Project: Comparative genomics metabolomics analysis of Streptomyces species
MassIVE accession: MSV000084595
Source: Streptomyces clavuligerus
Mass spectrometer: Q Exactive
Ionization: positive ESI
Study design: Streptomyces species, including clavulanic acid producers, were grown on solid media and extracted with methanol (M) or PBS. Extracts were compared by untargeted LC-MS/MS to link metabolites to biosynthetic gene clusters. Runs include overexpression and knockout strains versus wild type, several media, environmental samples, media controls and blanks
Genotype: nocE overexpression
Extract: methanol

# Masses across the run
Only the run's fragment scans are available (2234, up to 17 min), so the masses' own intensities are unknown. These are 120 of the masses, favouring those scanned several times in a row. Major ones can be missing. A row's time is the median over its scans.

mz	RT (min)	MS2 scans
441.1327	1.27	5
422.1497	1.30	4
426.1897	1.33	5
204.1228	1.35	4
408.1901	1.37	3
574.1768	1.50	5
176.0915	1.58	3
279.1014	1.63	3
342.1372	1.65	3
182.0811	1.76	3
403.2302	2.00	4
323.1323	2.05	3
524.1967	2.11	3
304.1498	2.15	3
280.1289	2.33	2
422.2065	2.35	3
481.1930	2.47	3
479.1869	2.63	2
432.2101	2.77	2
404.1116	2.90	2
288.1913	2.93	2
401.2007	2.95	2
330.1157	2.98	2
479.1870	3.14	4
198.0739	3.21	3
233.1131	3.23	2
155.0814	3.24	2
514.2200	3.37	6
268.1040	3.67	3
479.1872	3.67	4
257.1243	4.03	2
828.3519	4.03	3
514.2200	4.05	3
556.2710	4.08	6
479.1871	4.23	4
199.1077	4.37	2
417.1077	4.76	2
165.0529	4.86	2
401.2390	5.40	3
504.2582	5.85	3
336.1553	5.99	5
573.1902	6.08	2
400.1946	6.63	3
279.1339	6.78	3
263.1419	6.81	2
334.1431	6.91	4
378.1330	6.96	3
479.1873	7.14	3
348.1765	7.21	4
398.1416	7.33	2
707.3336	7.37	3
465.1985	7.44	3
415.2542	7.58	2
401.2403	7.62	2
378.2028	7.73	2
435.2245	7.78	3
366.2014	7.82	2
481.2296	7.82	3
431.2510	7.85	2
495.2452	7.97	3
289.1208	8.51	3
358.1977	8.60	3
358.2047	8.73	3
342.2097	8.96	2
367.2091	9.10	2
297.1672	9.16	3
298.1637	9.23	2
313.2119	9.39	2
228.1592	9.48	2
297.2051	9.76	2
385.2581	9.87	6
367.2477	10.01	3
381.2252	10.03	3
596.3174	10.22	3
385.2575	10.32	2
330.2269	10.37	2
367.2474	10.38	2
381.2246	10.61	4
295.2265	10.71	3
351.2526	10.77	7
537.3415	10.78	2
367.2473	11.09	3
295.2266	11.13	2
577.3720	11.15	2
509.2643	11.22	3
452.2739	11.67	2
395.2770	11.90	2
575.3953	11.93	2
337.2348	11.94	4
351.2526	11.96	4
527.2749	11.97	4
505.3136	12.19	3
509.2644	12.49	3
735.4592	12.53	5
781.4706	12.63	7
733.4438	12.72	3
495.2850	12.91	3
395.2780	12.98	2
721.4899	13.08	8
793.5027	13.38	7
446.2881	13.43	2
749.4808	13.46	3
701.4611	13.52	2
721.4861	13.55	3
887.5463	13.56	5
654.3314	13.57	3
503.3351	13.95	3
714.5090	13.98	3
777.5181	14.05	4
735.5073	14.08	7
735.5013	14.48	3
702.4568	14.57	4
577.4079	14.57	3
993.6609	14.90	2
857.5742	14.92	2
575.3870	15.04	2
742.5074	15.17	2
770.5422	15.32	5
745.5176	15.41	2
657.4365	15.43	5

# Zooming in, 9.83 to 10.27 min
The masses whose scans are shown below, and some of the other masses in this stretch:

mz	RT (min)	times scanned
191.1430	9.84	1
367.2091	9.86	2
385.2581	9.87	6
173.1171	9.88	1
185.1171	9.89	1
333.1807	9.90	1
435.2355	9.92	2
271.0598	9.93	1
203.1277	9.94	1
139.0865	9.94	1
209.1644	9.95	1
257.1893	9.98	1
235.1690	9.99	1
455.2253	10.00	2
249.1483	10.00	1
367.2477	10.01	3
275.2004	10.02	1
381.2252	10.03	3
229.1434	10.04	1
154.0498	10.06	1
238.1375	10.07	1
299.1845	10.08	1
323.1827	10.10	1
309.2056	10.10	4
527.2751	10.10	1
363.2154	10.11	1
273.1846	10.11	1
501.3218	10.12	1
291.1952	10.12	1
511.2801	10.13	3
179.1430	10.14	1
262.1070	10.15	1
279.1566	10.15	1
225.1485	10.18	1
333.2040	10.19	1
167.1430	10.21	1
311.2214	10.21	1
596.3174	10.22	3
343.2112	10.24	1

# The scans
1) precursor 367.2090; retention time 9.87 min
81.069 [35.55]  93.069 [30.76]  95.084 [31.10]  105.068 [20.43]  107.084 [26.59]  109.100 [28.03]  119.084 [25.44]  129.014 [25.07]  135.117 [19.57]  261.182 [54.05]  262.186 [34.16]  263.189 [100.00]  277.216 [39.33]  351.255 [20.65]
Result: Tentative composition C18H32NaO6+. The call may need more than this one scan.

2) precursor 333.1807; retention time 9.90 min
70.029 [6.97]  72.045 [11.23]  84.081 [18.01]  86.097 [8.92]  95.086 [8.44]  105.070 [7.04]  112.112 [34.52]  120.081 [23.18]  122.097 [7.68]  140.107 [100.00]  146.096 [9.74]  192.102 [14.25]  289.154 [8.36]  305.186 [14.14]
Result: Likely formula C18H24N2O4 ([M+H]+, ion C18H25N2O4+). Confidence 0.76.
Fragment ions:
70.029 = C3H4NO+
72.045 = C3H6NO+
84.081 = C5H10N+
86.097 = C5H12N+
95.086 = C7H11+
105.070 = C8H9+
112.112 = C7H14N+
120.081 = C8H10N+
122.097 = C8H12N+
140.107 = C8H14NO+
146.096 = C10H12N+
192.102 = C11H14NO2+
305.186 = C17H25N2O3+ (CO lost)

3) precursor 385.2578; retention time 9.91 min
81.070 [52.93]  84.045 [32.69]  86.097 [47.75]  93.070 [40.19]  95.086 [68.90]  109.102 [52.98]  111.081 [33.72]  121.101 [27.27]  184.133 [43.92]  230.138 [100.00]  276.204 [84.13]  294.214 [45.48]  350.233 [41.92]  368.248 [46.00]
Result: Low-mass fragments fit 121.101 C9H13+, 111.081 C7H11O+, 109.102 C8H13+, 95.086 C7H11+, 93.070 C7H9+, 86.097 C5H12N+, 84.045 C4H6NO+, 81.070 C6H9+. Often a marker: 86.097 (leucine or isoleucine immonium), 84.045 (glutamate or glutamine fragment); isomers are possible. No confident formula. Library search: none.

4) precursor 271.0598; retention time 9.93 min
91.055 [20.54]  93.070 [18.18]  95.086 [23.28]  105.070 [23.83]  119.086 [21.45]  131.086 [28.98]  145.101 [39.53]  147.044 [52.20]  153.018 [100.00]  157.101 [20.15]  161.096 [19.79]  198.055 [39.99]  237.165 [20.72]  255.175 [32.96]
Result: Tentative composition C15H11O5+.

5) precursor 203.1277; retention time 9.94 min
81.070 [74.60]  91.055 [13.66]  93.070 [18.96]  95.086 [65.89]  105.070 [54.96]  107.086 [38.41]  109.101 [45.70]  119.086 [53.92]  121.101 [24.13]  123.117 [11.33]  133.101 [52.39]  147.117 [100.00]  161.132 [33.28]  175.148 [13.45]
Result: Likely formula C10H18O4 ([M+H]+, ion C10H19O4+). Confidence 0.82.
Fragment ions:
81.070 = C6H9+
91.055 = C7H7+
93.070 = C7H9+
95.086 = C7H11+
105.070 = C8H9+
107.086 = C8H11+
109.101 = C8H13+ (C2H6O4 lost)
119.086 = C9H11+
121.101 = C9H13+
123.117 = C9H15+ (CH4O4 lost)

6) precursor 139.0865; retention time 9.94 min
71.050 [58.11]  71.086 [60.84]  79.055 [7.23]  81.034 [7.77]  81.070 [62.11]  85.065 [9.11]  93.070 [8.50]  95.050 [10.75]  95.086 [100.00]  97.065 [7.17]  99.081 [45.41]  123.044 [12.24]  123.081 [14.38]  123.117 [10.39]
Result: Tentative composition C7H11N2O+. Confidence 0.78.
Fragment ions:
71.050 = C4H7O+ (C3H4N2 lost)
71.086 = C5H11+ (C2N2O lost)
79.055 = C6H7+ (CH4N2O lost)
81.034 = C5H5O+ (C2H6N2 lost)
81.070 = C6H9+ (CH2N2O lost)
85.065 = C5H9O+ (C2H2N2 lost)
95.050 = C6H7O+ (CH4N2 lost)
97.065 = C6H9O+ (CH2N2 lost)
99.081 = C6H11O+ (CN2 lost)

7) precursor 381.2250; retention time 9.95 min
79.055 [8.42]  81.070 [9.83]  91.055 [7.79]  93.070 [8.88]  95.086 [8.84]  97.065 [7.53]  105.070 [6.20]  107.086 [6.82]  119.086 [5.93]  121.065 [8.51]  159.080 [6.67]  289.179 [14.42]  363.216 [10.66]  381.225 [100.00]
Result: Precursor loses H2O to 363.216. Low-mass fragments fit 121.065 C8H9O+, 119.086 C9H11+, 107.086 C8H11+, 105.070 C8H9+, 97.065 C6H9O+, 95.086 C7H11+, 93.070 C7H9+, 91.055 C7H7+, 81.070 C6H9+, 79.055 C6H7+. Often a marker: 91.055 (benzyl or tropylium); isomers are possible. No confident formula. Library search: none.

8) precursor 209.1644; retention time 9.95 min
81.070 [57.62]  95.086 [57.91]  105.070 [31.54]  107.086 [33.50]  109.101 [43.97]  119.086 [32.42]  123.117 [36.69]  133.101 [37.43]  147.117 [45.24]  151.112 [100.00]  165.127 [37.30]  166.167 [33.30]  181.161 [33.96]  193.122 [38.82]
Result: Likely formula C12H20N2O ([M+H]+, ion C12H21N2O+). A better scan would help confirm this. Confidence 0.85.
Candidates for C12H20N2O [M+H]+, with the chance of each:
[4-[butyl(methyl)amino]-6-methyl-3-pyridinyl]methanol, CCCCN(C)c1cc(C)ncc1CO 0.08
Cc1cc(N(C)CC(C)C)c(CO)cn1 0.08
other 0.84
Fragment ions:
81.070 = C6H9+
95.086 = C7H11+
105.070 = C8H9+
107.086 = C8H11+
109.101 = C8H13+
119.086 = C9H11+ (C3H10N2O lost)
123.117 = C9H15+ (C3H6N2O lost)
133.101 = C10H13+ (C2H8N2O lost)
147.117 = C11H15+ (CH6N2O lost)
151.112 = C10H15O+ (C2H6N2 lost)
165.127 = C11H17O+ (CH4N2 lost)

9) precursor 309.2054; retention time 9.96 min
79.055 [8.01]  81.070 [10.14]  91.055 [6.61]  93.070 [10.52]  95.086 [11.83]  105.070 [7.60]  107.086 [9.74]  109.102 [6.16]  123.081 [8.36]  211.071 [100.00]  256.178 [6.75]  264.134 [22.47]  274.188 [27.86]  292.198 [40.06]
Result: The ion is C18H29O4+. A better scan would help confirm this. Some main peaks are unassigned, so the spectrum may be mixed.

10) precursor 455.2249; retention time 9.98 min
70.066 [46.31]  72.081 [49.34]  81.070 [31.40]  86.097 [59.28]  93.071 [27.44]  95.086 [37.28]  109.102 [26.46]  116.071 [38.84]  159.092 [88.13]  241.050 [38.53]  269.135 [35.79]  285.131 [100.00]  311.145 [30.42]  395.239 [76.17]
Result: Low-mass fragments fit 159.092 C10H11N2+, 116.071 C5H10NO2+, 109.102 C8H13+, 95.086 C7H11+, 93.071 C7H9+, 86.097 C5H12N+, 81.070 C6H9+, 72.081 C4H10N+, 70.066 C4H8N+. Often a marker: 159.092 (tryptophan immonium), 86.097 (leucine or isoleucine immonium), 70.066 (proline immonium); isomers are possible. Formula candidates: C19H31N6O7+ 0.10. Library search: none.

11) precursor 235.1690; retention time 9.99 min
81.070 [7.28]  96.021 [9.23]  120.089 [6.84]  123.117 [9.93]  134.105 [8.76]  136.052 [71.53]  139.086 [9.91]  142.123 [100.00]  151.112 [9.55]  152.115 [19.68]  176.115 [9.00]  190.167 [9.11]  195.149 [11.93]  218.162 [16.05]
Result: Likely formula C15H22O2 ([M+H]+, ion C15H23O2+). Some main peaks are unassigned, so the spectrum may be mixed.

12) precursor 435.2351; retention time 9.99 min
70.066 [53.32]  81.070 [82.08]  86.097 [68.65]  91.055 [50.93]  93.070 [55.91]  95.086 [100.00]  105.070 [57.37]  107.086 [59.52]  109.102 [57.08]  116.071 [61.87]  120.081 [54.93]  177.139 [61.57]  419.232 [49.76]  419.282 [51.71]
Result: Low-mass fragments fit 120.081 C8H10N+, 116.071 C5H10NO2+, 109.102 C8H13+, 107.086 C8H11+, 105.070 C8H9+, 95.086 C7H11+, 93.070 C7H9+, 91.055 C7H7+, 86.097 C5H12N+, 81.070 C6H9+. Often a marker: 120.081 (phenylalanine immonium), 91.055 (benzyl or tropylium), 86.097 (leucine or isoleucine immonium); isomers are possible. No confident formula. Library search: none.

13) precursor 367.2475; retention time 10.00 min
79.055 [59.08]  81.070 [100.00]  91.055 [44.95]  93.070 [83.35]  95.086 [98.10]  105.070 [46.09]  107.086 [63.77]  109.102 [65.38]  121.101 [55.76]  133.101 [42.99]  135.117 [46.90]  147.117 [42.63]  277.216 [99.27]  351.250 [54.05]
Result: The ion is C21H35O5+. Confidence 0.98.
Fragment ions:
79.055 = C6H7+
81.070 = C6H9+
91.055 = C7H7+
93.070 = C7H9+
95.086 = C7H11+
105.070 = C8H9+
107.086 = C8H11+
109.102 = C8H13+
121.101 = C9H13+
133.101 = C10H13+
135.117 = C10H15+
147.117 = C11H15+
277.216 = C18H29O2+ (C3H6O3 lost)

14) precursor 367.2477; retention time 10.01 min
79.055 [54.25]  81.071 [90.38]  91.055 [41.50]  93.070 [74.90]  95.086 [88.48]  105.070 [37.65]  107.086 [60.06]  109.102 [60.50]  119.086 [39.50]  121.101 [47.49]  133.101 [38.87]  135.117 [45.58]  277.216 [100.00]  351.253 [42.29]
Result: The ion is C21H35O5+. Confidence 0.98.
Fragment ions:
79.055 = C6H7+
81.071 = C6H9+
91.055 = C7H7+
93.070 = C7H9+
95.086 = C7H11+
105.070 = C8H9+
107.086 = C8H11+
109.102 = C8H13+
119.086 = C9H11+
121.101 = C9H13+
133.101 = C10H13+
135.117 = C10H15+
277.216 = C18H29O2+ (C3H6O3 lost)

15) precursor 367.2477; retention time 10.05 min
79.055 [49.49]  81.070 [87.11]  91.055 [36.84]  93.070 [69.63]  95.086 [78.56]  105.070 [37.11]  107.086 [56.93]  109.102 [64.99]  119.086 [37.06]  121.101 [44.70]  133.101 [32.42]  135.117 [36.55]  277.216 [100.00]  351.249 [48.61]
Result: The ion is C21H35O5+. Confidence 0.98.
Fragment ions:
79.055 = C6H7+
81.070 = C6H9+
91.055 = C7H7+
93.070 = C7H9+
95.086 = C7H11+
105.070 = C8H9+
107.086 = C8H11+
109.102 = C8H13+
119.086 = C9H11+
121.101 = C9H13+
133.101 = C10H13+
135.117 = C10H15+
277.216 = C18H29O2+ (C3H6O3 lost)

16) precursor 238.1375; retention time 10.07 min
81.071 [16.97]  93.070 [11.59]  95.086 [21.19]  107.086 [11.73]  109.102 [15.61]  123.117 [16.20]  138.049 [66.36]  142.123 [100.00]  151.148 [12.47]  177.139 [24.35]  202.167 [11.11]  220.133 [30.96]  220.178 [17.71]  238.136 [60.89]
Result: Low-mass fragments fit 151.148 C11H19+, 123.117 C9H15+, 109.102 C8H13+, 107.086 C8H11+, 95.086 C7H11+, 93.070 C7H9+, 81.071 C6H9+. No confident formula. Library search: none.

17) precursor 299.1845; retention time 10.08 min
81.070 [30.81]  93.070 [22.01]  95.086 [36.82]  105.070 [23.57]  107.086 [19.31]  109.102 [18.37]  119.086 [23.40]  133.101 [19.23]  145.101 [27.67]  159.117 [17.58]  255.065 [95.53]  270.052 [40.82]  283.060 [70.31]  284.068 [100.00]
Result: Tentative composition C16H27O5+. A better scan would help confirm this. Confidence 0.57.
Candidates for C16H26O5 [M+H]+, with the chance of each:
Artemether, COC1OC2OC3(C)CCC4C(C)CCC(C1C)C24OO3 0.25
other 0.75
Fragment ions:
81.070 = C6H9+
93.070 = C7H9+
95.086 = C7H11+
105.070 = C8H9+
107.086 = C8H11+
109.102 = C8H13+
119.086 = C9H11+
133.101 = C10H13+
145.101 = C11H13+
159.117 = C12H15+

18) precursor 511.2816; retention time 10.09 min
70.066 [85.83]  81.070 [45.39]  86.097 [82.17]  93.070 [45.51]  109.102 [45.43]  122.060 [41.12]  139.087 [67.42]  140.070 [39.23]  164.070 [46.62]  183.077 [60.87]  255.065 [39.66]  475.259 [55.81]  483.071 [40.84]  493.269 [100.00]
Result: Likely formula C29H38N2O6 ([M+H]+, ion C29H39N2O6+). Confidence 0.91.
Fragment ions:
70.066 = C4H8N+
81.070 = C6H9+
86.097 = C5H12N+
93.070 = C7H9+
109.102 = C8H13+
122.060 = C7H8NO+
139.087 = C7H11N2O+
140.070 = C7H10NO2+
164.070 = C9H10NO2+
183.077 = C8H11N2O3+
255.065 = C15H11O4+
475.259 = C29H35N2O4+ (2 H2O lost)
493.269 = C29H37N2O5+ (H2O lost)

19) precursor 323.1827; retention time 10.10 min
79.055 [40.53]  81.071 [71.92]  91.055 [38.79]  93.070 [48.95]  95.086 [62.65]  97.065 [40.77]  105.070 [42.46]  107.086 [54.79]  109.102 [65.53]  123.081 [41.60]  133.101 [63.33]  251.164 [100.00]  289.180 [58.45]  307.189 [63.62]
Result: Tentative composition C16H28NaO5+. Another ion of the same compound would help confirm this. Confidence 0.59.
Fragment ions:
79.055 = C6H7+
81.071 = C6H9+
91.055 = C7H7+
93.070 = C7H9+
95.086 = C7H11+
97.065 = C6H9O+
105.070 = C8H9+
107.086 = C8H11+
109.102 = C8H13+
123.081 = C8H11O+
133.101 = C10H13+
251.164 = C15H23O3+

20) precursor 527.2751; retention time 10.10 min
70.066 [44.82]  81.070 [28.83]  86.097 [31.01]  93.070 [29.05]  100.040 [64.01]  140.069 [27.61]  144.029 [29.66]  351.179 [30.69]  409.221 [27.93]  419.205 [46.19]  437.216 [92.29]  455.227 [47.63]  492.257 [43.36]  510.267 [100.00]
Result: Tentative composition C29H39N2O7+. Confidence 0.79.
Fragment ions:
70.066 = C4H8N+
81.070 = C6H9+
86.097 = C5H12N+
93.070 = C7H9+
100.040 = C4H6NO2+
144.029 = C5H6NO4+
409.221 = C22H33O7+

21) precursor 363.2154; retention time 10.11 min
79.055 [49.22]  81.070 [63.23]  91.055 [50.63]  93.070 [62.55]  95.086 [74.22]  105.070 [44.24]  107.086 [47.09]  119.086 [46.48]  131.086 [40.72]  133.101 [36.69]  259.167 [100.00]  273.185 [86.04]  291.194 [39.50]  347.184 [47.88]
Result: Tentative composition C21H31O5+. Confidence 0.80.
Fragment ions:
79.055 = C6H7+
81.070 = C6H9+
91.055 = C7H7+
93.070 = C7H9+
95.086 = C7H11+
105.070 = C8H9+
107.086 = C8H11+
119.086 = C9H11+
131.086 = C10H11+
133.101 = C10H13+
273.185 = C18H25O2+ (C3H6O3 lost)

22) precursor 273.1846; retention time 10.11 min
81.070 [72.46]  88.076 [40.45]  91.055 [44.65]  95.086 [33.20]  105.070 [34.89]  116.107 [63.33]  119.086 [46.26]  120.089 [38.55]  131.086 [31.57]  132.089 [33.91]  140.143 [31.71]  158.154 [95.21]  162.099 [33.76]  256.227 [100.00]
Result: Low-mass fragments fit 140.143 C9H18N+, 131.086 C10H11+, 119.086 C9H11+, 105.070 C8H9+, 95.086 C7H11+, 91.055 C7H7+, 81.070 C6H9+. Often a marker: 91.055 (benzyl or tropylium); isomers are possible. No confident formula. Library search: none.

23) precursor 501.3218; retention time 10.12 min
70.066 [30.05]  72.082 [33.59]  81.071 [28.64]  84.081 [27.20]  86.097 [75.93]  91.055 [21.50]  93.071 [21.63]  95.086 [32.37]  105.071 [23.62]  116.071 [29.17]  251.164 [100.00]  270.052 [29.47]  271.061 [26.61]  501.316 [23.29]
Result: Possibly a dimer of the ion at 251.164. Low-mass fragments fit 116.071 C5H10NO2+, 105.071 C8H9+, 95.086 C7H11+, 93.071 C7H9+, 86.097 C5H12N+, 84.081 C5H10N+, 81.071 C6H9+, 72.082 C4H10N+, 70.066 C4H8N+. Often a marker: 86.097 (leucine or isoleucine immonium), 84.081 (lysine or pipecolate immonium), 70.066 (proline immonium); isomers are possible. No confident formula. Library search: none.

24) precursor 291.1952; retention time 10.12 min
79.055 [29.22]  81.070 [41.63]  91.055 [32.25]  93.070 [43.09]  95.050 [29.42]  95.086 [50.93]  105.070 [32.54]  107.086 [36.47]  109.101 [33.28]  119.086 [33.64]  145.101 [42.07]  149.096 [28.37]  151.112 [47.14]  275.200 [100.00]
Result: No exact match. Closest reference: FA 18:2;O3 ([M+H-2H2O]+ 293.2111), shifted by -2.0157 (-H2). 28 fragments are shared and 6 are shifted. Ion formula C18H27O3+. Treat the relationship as a lead only.
Fragment ions:
79.055 = C6H7+
81.070 = C6H9+
91.055 = C7H7+
93.070 = C7H9+
95.050 = C6H7O+
95.086 = C7H11+
105.070 = C8H9+
107.086 = C8H11+
109.101 = C8H13+
119.086 = C9H11+
145.101 = C11H13+
149.096 = C10H13O+
151.112 = C10H15O+

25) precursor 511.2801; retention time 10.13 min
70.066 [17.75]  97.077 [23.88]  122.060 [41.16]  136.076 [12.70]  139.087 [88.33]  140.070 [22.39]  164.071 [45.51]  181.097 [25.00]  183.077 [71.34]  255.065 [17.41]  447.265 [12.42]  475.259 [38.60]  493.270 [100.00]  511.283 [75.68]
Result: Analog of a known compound (CC(=O)C1C(C)CC2C1C=CC1C3CC=CC(=O)NCCCc4[nH]c(O)c(c4O)C(=O)C=CC3CC12); mass difference +18.0106, +H2O. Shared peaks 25, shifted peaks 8. Ion formula C29H39N2O6+. Probably water added: a hydrated form, or a less dehydrated ion of the same compound; the site is not known. Treat the relationship as a lead only.
Fragment ions:
70.066 = C4H8N+
97.077 = C5H9N2+
122.060 = C7H8NO+
139.087 = C7H11N2O+
140.070 = C7H10NO2+
164.071 = C9H10NO2+
181.097 = C9H13N2O2+
183.077 = C8H11N2O3+
447.265 = C28H35N2O3+ (CH2O2 + H2O lost)
475.259 = C29H35N2O4+ (2 H2O lost)
493.270 = C29H37N2O5+ (H2O lost)
511.283 = C29H39N2O6+ (precursor)

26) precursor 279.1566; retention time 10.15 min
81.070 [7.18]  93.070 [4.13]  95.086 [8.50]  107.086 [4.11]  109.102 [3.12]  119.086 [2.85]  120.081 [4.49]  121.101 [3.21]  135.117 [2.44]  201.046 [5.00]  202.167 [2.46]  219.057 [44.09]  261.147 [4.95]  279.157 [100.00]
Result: Precursor loses H2O to 261.147. Low-mass fragments fit 135.117 C10H15+, 121.101 C9H13+, 120.081 C8H10N+, 109.102 C8H13+, 107.086 C8H11+, 95.086 C7H11+, 93.070 C7H9+, 81.070 C6H9+. No confident formula. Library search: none.

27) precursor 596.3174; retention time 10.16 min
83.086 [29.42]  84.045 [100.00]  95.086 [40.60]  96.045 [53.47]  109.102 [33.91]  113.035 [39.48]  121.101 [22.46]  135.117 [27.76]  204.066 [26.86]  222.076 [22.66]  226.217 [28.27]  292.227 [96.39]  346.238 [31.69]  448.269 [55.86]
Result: Low-mass fragments fit 135.117 C10H15+, 121.101 C9H13+, 113.035 C4H5N2O2+, 109.102 C8H13+, 96.045 C5H6NO+, 95.086 C7H11+, 84.045 C4H6NO+, 83.086 C6H11+. Often a marker: 84.045 (glutamate or glutamine fragment); isomers are possible. Formula candidates: C29H46N3O10+ 0.33. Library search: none.

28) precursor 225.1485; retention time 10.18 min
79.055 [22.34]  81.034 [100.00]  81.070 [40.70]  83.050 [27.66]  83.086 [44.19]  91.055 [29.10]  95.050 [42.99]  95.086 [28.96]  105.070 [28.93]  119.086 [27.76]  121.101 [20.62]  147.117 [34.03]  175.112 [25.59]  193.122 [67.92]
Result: Likely formula C13H20O3 ([M+H]+, ion C13H21O3+). Confidence 0.97.
Candidates for C13H20O3 [M+H]+, with the chance of each:
methyl 8-(furan-2-yl)octanoate, COC(=O)CCCCCCCc1ccco1 0.22
other 0.78
Fragment ions:
79.055 = C6H7+
81.034 = C5H5O+
81.070 = C6H9+
83.050 = C5H7O+
83.086 = C6H11+
91.055 = C7H7+
95.050 = C6H7O+
95.086 = C7H11+
105.070 = C8H9+
119.086 = C9H11+
121.101 = C9H13+
147.117 = C11H15+ (C2H6O3 lost)
175.112 = C12H15O+
193.122 = C12H17O2+ (CH4O lost)

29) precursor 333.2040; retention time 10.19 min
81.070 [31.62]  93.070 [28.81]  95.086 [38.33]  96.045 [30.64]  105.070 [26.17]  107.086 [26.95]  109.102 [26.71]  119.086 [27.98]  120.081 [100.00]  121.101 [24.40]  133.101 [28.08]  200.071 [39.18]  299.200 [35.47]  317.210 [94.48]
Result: Low-mass fragments fit 133.101 C10H13+, 121.101 C9H13+, 120.081 C8H10N+, 119.086 C9H11+, 109.102 C8H13+, 107.086 C8H11+, 105.070 C8H9+, 96.045 C5H6NO+, 95.086 C7H11+, 93.070 C7H9+, 81.070 C6H9+. Often a marker: 120.081 (phenylalanine immonium); isomers are possible. No confident formula. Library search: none.

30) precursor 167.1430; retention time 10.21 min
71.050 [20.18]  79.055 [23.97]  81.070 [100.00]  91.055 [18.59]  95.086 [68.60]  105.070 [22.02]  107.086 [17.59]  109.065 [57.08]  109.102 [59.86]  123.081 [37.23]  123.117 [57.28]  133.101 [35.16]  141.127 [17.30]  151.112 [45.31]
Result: The ion is C11H19O+. Confidence 1.00.
Fragment ions:
71.050 = C4H7O+ (C7H12 lost)
79.055 = C6H7+ (C5H12O lost)
81.070 = C6H9+ (C5H10O lost)
91.055 = C7H7+
95.086 = C7H11+ (C4H8O lost)
105.070 = C8H9+
107.086 = C8H11+ (C3H8O lost)
109.065 = C7H9O+ (C4H10 lost)
109.102 = C8H13+ (C3H6O lost)
123.081 = C8H11O+ (C3H8 lost)
123.117 = C9H15+ (C2H4O lost)
133.101 = C10H13+
141.127 = C9H17O+ (C2H2 lost)
151.112 = C10H15O+ (CH4 lost)

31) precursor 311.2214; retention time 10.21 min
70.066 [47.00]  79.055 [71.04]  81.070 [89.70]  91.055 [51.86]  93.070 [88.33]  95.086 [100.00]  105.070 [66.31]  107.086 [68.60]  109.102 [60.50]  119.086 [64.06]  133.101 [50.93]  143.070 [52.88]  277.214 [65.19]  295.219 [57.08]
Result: Low-mass fragments fit 143.070 C7H11O3+, 133.101 C10H13+, 119.086 C9H11+, 109.102 C8H13+, 107.086 C8H11+, 105.070 C8H9+, 95.086 C7H11+, 93.070 C7H9+, 91.055 C7H7+, 81.070 C6H9+, 79.055 C6H7+, 70.066 C4H8N+. Often a marker: 91.055 (benzyl or tropylium), 70.066 (proline immonium); isomers are possible. No confident formula. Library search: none.

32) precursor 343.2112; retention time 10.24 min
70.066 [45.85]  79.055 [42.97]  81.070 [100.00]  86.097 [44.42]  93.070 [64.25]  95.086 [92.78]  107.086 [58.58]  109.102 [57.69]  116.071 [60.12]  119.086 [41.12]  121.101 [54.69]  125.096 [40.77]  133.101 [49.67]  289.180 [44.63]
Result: Precursor loses 3 H2O to 289.180. Low-mass fragments fit 133.101 C10H13+, 125.096 C8H13O+, 121.101 C9H13+, 119.086 C9H11+, 116.071 C5H10NO2+, 109.102 C8H13+, 107.086 C8H11+, 95.086 C7H11+, 93.070 C7H9+, 86.097 C5H12N+, 81.070 C6H9+, 79.055 C6H7+, 70.066 C4H8N+. Often a marker: 86.097 (leucine or isoleucine immonium), 70.066 (proline immonium); isomers are possible. No confident formula. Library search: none.

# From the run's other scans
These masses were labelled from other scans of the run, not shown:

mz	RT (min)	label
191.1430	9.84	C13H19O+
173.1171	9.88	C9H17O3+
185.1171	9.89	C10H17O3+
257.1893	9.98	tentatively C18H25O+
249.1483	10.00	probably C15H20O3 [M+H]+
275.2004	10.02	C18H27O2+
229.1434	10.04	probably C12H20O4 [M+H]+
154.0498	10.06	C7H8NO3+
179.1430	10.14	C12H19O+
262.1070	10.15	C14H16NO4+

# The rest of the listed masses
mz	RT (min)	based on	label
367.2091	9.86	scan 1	tentatively C18H32NaO6+
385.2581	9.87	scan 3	unlabelled
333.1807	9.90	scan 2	probably C18H24N2O4 [M+H]+
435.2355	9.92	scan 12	unlabelled
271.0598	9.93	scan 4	tentatively C15H11O5+
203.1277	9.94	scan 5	probably C10H18O4 [M+H]+
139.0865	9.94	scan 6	tentatively C7H11N2O+
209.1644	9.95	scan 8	probably C12H20N2O [M+H]+
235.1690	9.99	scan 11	probably C15H22O2 [M+H]+ (the spectrum may be mixed)
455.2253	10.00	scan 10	unlabelled
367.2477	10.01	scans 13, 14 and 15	C21H35O5+
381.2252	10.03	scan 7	unlabelled
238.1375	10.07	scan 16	unlabelled
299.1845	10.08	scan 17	tentatively C16H27O5+, in a PEG-type series, so probably a contaminant
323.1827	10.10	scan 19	tentatively C16H28NaO5+
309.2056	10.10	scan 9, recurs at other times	probably C18H29O4+ (the spectrum may be mixed) (perhaps background, or a peak's tail)
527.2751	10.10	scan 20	tentatively C29H39N2O7+
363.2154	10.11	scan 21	tentatively C21H31O5+
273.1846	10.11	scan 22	unlabelled
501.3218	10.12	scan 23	unlabelled
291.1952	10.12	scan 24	C18H27O3+
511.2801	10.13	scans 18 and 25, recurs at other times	probably C29H38N2O6 [M+H]+ (perhaps background, or a peak's tail)
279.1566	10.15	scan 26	unlabelled
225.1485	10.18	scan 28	probably C13H20O3 [M+H]+
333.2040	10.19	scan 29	unlabelled
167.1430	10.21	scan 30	C11H19O+
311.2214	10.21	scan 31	unlabelled
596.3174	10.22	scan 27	unlabelled
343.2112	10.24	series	probably a PEG-type polymer or detergent, one of a series 44.026 Da apart in neutral mass